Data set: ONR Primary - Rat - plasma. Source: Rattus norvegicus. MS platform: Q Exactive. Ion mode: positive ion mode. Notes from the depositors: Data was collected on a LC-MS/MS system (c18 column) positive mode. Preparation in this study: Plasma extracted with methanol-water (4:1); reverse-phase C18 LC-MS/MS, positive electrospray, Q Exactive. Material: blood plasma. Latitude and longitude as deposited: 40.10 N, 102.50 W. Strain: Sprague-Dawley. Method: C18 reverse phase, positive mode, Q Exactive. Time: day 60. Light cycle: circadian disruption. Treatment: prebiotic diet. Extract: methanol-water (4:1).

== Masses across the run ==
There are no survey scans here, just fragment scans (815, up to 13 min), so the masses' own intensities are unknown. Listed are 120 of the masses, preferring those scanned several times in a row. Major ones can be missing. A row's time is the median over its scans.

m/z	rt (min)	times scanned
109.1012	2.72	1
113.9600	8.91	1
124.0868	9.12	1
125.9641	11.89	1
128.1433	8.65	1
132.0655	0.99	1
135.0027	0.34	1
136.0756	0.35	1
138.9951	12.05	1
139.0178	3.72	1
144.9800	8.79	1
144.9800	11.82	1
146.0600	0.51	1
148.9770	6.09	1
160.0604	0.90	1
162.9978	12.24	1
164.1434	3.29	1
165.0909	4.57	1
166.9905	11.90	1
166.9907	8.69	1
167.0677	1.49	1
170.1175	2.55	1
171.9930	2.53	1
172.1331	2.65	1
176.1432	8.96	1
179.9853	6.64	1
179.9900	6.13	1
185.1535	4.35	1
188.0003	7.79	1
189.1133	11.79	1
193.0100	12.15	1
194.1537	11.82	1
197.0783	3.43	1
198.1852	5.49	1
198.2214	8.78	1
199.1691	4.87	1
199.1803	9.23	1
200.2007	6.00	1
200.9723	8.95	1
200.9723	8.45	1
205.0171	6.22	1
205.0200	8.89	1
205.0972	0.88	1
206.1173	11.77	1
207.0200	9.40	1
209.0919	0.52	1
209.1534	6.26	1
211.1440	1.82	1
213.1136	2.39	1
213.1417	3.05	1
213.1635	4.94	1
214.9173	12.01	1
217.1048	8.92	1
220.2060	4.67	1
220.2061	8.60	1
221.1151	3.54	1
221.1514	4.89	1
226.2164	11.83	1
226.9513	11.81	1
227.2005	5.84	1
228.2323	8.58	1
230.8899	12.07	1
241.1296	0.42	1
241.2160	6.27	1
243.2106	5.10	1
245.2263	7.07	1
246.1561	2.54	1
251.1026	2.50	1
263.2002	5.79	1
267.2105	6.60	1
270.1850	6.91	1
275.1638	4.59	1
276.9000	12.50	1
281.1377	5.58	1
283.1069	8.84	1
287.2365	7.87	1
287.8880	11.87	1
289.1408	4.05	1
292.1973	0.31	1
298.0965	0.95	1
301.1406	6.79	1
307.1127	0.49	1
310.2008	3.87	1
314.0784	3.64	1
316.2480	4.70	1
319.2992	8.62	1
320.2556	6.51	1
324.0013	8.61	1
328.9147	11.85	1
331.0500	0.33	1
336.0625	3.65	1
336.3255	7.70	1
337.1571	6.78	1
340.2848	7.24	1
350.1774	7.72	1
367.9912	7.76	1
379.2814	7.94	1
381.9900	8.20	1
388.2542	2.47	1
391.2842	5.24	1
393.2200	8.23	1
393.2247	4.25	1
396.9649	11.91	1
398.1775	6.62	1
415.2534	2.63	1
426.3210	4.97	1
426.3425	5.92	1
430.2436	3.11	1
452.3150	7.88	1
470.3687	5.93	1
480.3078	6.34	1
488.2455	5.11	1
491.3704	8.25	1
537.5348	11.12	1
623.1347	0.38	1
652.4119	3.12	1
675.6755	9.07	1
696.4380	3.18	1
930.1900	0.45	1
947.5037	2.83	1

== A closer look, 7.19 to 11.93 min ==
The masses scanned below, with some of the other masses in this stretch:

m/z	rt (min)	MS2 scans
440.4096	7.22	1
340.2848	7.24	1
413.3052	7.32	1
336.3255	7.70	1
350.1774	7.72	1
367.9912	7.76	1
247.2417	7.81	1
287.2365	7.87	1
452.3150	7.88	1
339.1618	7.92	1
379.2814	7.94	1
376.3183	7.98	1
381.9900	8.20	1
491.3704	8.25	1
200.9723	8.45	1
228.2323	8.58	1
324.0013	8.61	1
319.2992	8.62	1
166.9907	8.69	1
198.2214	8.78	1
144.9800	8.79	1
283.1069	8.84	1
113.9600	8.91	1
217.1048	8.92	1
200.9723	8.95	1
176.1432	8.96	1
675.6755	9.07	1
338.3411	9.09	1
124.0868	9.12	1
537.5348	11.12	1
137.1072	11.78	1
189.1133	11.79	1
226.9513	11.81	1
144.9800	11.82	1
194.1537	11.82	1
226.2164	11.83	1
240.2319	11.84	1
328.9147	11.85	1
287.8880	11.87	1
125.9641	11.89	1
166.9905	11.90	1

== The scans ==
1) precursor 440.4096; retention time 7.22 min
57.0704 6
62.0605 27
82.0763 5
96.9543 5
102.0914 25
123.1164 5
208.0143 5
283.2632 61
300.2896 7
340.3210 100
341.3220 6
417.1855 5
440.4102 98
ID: C27H54NO3+; most likely C27H53NO3 as [M+H]+. No structure assigned. Class: Fatty Acyls.
Assigned peaks: 57.0704: C4H9+ | 62.0605: C2H8NO+ | 102.0914: C5H12NO+ | 123.1164: C9H15+ | 283.2632: C18H35O2+ | 300.2896: C18H38NO2+ | 340.3210: C21H42NO2+ | 440.4102: C27H54NO3+ (precursor)
Candidates for C27H53NO3 [M+H]+, with the chance of each: CCCCCCCCCCCCCCCC(=O)OCCN1C(C)(C)CC(O)CC1(C)C (in silico), p=0.20 | not listed, p=0.80

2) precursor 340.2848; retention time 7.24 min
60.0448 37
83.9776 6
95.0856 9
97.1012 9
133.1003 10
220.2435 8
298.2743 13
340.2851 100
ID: Composition C20H38NO3+; not identified further.
Assigned peaks: 60.0448: C2H6NO+ | 95.0856: C7H11+ | 97.1012: C7H13+ | 133.1003: C10H13+ | 298.2743: C18H36NO2+ | 340.2851: C20H38NO3+ (precursor)
Candidates for C20H37NO3 [M+H]+, with the chance of each: N-(2,2-dihydroxyethyl)octadeca-9,12-dienamide, CCCCCC=CCC=CCCCCCCCC(=O)NCC(O)O, p=0.16 | 7-[(1R,5S)-2-acetamido-5-hexylcyclopentyl]heptanoic acid, CCCCCCC1CCC(NC(C)=O)C1CCCCCCC(=O)O, p=0.04 | not listed, p=0.80

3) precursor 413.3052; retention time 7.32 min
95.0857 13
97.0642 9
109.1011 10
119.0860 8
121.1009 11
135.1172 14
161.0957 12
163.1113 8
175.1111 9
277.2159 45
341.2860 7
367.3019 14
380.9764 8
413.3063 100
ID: Ion formula probably C27H41O3+. Class: Steroids and steroid derivatives.
Assigned peaks: 95.0857: C7H11+ | 97.0642: C6H9O+ | 109.1011: C8H13+ | 119.0860: C9H11+ | 121.1009: C9H13+ | 135.1172: C10H15+ | 161.0957: C11H13O+ | 163.1113: C11H15O+ | 175.1111: C12H15O+ | 277.2159: C18H29O2+ | 413.3063: C27H41O3+ (precursor)
Candidates, with the chance of each: CC(CCCC(C)C1CCC2C3CC=C4C=C(O)C=CC4(C)C3CCC12C)C(=O)O as [M+H]+, p=0.13 | Calcipotriol, C=C1C(=CC=C2CCCC3(C)C2CCC3C(C)C=CC(O)C2CC2)CC(O)CC1O as [M+H]+, p=0.05 | CC(C)C(=O)CCC(C)C1CCC2C3C4OC4C4=CC(=O)CCC4(C)C3CCC12C as [M+H]+, p=0.05 | CC(CCCC(C)C1CCC2C3C(O)CC4=CC(=O)CCC4(C)C3CCC12C)C(=O)O as [M+H-H2O]+, p=0.04 | not listed, p=0.73

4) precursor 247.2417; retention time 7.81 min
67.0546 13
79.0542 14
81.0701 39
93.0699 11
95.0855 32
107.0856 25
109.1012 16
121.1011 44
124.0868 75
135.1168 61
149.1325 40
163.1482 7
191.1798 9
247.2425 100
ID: Composition C18H31+; not identified further.
Assigned peaks: 67.0546: C5H7+ | 79.0542: C6H7+ | 81.0701: C6H9+ | 93.0699: C7H9+ | 95.0855: C7H11+ | 107.0856: C8H11+ | 109.1012: C8H13+ | 121.1011: C9H13+ | 135.1168: C10H15+ | 149.1325: C11H17+ | 163.1482: C12H19+ | 191.1798: C14H23+ | 247.2425: C18H31+ (precursor)

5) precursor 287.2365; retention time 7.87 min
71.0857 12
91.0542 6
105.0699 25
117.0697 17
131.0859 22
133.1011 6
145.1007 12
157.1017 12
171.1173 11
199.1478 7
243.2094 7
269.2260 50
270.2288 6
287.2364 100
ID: Composition C20H31O+; not identified further.
Assigned peaks: 71.0857: C5H11+ | 91.0542: C7H7+ | 105.0699: C8H9+ | 117.0697: C9H9+ | 131.0859: C10H11+ | 133.1011: C10H13+ | 145.1007: C11H13+ | 157.1017: C12H13+ | 171.1173: C13H15+ | 199.1478: C15H19+ | 269.2260: C20H29+ | 287.2364: C20H31O+ (precursor)

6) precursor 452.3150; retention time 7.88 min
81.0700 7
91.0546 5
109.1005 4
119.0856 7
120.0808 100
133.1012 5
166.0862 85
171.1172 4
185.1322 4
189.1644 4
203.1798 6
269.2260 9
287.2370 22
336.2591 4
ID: Tentatively the lipid FA 20:4 amide of phenylalanine (C29H41NO3, [M+H]+).
Assigned peaks: 81.0700: C6H9+ | 91.0546: C7H7+ | 109.1005: C8H13+ | 119.0856: C9H11+ | 120.0808: C8H10N+ | 133.1012: C10H13+ | 166.0862: C9H12NO2+ | 171.1172: C13H15+ | 185.1322: C14H17+ | 189.1644: C14H21+ | 203.1798: C15H23+ | 269.2260: C20H29+ | 287.2370: C20H31O+

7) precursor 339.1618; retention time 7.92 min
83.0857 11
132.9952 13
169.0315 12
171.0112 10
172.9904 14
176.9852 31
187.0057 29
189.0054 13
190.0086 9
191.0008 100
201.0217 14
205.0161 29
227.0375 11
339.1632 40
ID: Fragments with one fitting formula: 83.0857 C6H11+.

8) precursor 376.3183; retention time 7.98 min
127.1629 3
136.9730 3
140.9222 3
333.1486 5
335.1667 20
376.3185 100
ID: Composition C22H43NNaO2+; not identified further. This ion alone may not settle the call.

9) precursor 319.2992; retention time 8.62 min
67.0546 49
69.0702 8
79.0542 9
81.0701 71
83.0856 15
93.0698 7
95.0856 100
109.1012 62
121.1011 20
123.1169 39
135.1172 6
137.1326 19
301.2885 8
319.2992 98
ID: Composition C22H39O+; not identified further. Class: Fatty Acyls.
Assigned peaks: 67.0546: C5H7+ | 69.0702: C5H9+ | 79.0542: C6H7+ | 81.0701: C6H9+ | 83.0856: C6H11+ | 93.0698: C7H9+ | 95.0856: C7H11+ | 109.1012: C8H13+ | 121.1011: C9H13+ | 123.1169: C9H15+ | 135.1172: C10H15+ | 137.1326: C10H17+ | 301.2885: C22H37+ | 319.2992: C22H39O+ (precursor)

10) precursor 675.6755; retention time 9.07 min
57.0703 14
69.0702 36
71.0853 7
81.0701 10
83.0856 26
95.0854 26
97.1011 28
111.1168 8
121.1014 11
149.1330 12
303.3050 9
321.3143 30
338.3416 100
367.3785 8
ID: Composition C44H87N2O2+; not identified further. Class: Fatty Acyls.
Assigned peaks: 57.0703: C4H9+ | 69.0702: C5H9+ | 71.0853: C5H11+ | 81.0701: C6H9+ | 83.0856: C6H11+ | 95.0854: C7H11+ | 97.1011: C7H13+ | 111.1168: C8H15+ | 121.1014: C9H13+ | 149.1330: C11H17+ | 303.3050: C22H39+ | 321.3143: C22H41O+ | 338.3416: C22H44NO+

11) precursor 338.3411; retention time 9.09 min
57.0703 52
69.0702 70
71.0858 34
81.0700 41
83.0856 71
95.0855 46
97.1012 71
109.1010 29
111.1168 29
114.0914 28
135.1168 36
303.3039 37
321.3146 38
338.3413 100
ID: Composition C22H44NO+; not identified further. Class: Fatty Acyls. May be an in-source fragment.
Assigned peaks: 57.0703: C4H9+ | 69.0702: C5H9+ | 71.0858: C5H11+ | 81.0700: C6H9+ | 83.0856: C6H11+ | 95.0855: C7H11+ | 97.1012: C7H13+ | 109.1010: C8H13+ | 111.1168: C8H15+ | 114.0914: C6H12NO+ | 135.1168: C10H15+ | 303.3039: C22H39+ | 321.3146: C22H41O+ | 338.3413: C22H44NO+ (precursor)

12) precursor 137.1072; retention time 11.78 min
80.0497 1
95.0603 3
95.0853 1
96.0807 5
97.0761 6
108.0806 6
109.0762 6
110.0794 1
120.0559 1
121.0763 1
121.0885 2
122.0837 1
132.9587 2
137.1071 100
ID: Composition C8H13N2+; not identified further.
Assigned peaks: 80.0497: C5H6N+ | 95.0603: C5H7N2+ | 95.0853: C7H11+ | 96.0807: C6H10N+ | 97.0761: C5H9N2+ | 108.0806: C7H10N+ | 109.0762: C6H9N2+ | 121.0763: C7H9N2+ | 121.0885: C8H11N+• | 122.0837: C7H10N2+• | 137.1071: C8H13N2+ (precursor)

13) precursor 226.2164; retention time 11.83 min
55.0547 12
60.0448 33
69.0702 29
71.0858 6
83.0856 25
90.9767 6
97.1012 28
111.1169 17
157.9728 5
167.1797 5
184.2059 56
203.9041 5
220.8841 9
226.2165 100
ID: Composition C14H28NO+; not identified further.
Assigned peaks: 55.0547: C4H7+ | 60.0448: C2H6NO+ | 69.0702: C5H9+ | 71.0858: C5H11+ | 83.0856: C6H11+ | 97.1012: C7H13+ | 111.1169: C8H15+ | 167.1797: C12H23+ | 184.2059: C12H26N+ | 226.2165: C14H28NO+ (precursor)

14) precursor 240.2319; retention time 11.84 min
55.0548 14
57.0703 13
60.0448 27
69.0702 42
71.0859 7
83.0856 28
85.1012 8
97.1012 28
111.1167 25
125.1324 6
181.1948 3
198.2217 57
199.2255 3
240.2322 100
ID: Composition C15H30NO+; not identified further.
Assigned peaks: 55.0548: C4H7+ | 57.0703: C4H9+ | 60.0448: C2H6NO+ | 69.0702: C5H9+ | 71.0859: C5H11+ | 83.0856: C6H11+ | 85.1012: C6H13+ | 97.1012: C7H13+ | 111.1167: C8H15+ | 125.1324: C9H17+ | 181.1948: C13H25+ | 198.2217: C13H28N+ | 240.2322: C15H30NO+ (precursor)

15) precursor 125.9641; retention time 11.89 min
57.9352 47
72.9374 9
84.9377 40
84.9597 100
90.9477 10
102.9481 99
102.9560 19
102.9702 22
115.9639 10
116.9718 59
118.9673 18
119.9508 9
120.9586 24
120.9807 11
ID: Likely inorganic or metal-containing ion.

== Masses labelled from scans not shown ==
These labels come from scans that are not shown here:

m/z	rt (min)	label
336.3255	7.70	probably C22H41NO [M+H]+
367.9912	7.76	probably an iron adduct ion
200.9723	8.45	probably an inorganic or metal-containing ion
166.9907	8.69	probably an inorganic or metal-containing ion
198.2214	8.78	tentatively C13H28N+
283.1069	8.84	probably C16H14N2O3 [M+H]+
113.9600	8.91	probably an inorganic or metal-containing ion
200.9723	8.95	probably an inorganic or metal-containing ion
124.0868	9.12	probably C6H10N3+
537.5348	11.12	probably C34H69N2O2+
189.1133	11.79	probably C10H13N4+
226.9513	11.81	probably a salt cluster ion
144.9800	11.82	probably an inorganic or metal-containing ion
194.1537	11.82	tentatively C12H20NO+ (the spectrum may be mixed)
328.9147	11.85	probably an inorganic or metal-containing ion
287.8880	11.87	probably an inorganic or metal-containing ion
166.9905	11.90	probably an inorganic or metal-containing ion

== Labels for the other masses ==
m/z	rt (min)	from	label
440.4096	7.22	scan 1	probably C27H53NO3 [M+H]+
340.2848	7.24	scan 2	C20H38NO3+
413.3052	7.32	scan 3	tentatively C27H41O3+
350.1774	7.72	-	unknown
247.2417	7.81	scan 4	C18H31+
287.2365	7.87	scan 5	C20H31O+
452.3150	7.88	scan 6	tentatively FA 20:4 amide of phenylalanine, C29H41NO3 [M+H]+
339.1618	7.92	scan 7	unknown
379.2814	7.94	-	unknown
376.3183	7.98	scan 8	probably C22H43NNaO2+
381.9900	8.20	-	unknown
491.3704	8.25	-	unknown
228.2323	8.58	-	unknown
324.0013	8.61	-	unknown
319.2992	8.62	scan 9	C22H39O+
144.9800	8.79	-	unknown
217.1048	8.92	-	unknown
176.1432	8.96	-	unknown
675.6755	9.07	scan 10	C44H87N2O2+
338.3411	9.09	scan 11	C22H44NO+
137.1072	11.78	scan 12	C8H13N2+
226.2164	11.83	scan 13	C14H28NO+
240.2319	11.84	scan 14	C15H30NO+
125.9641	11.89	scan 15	probably an inorganic or metal-containing ion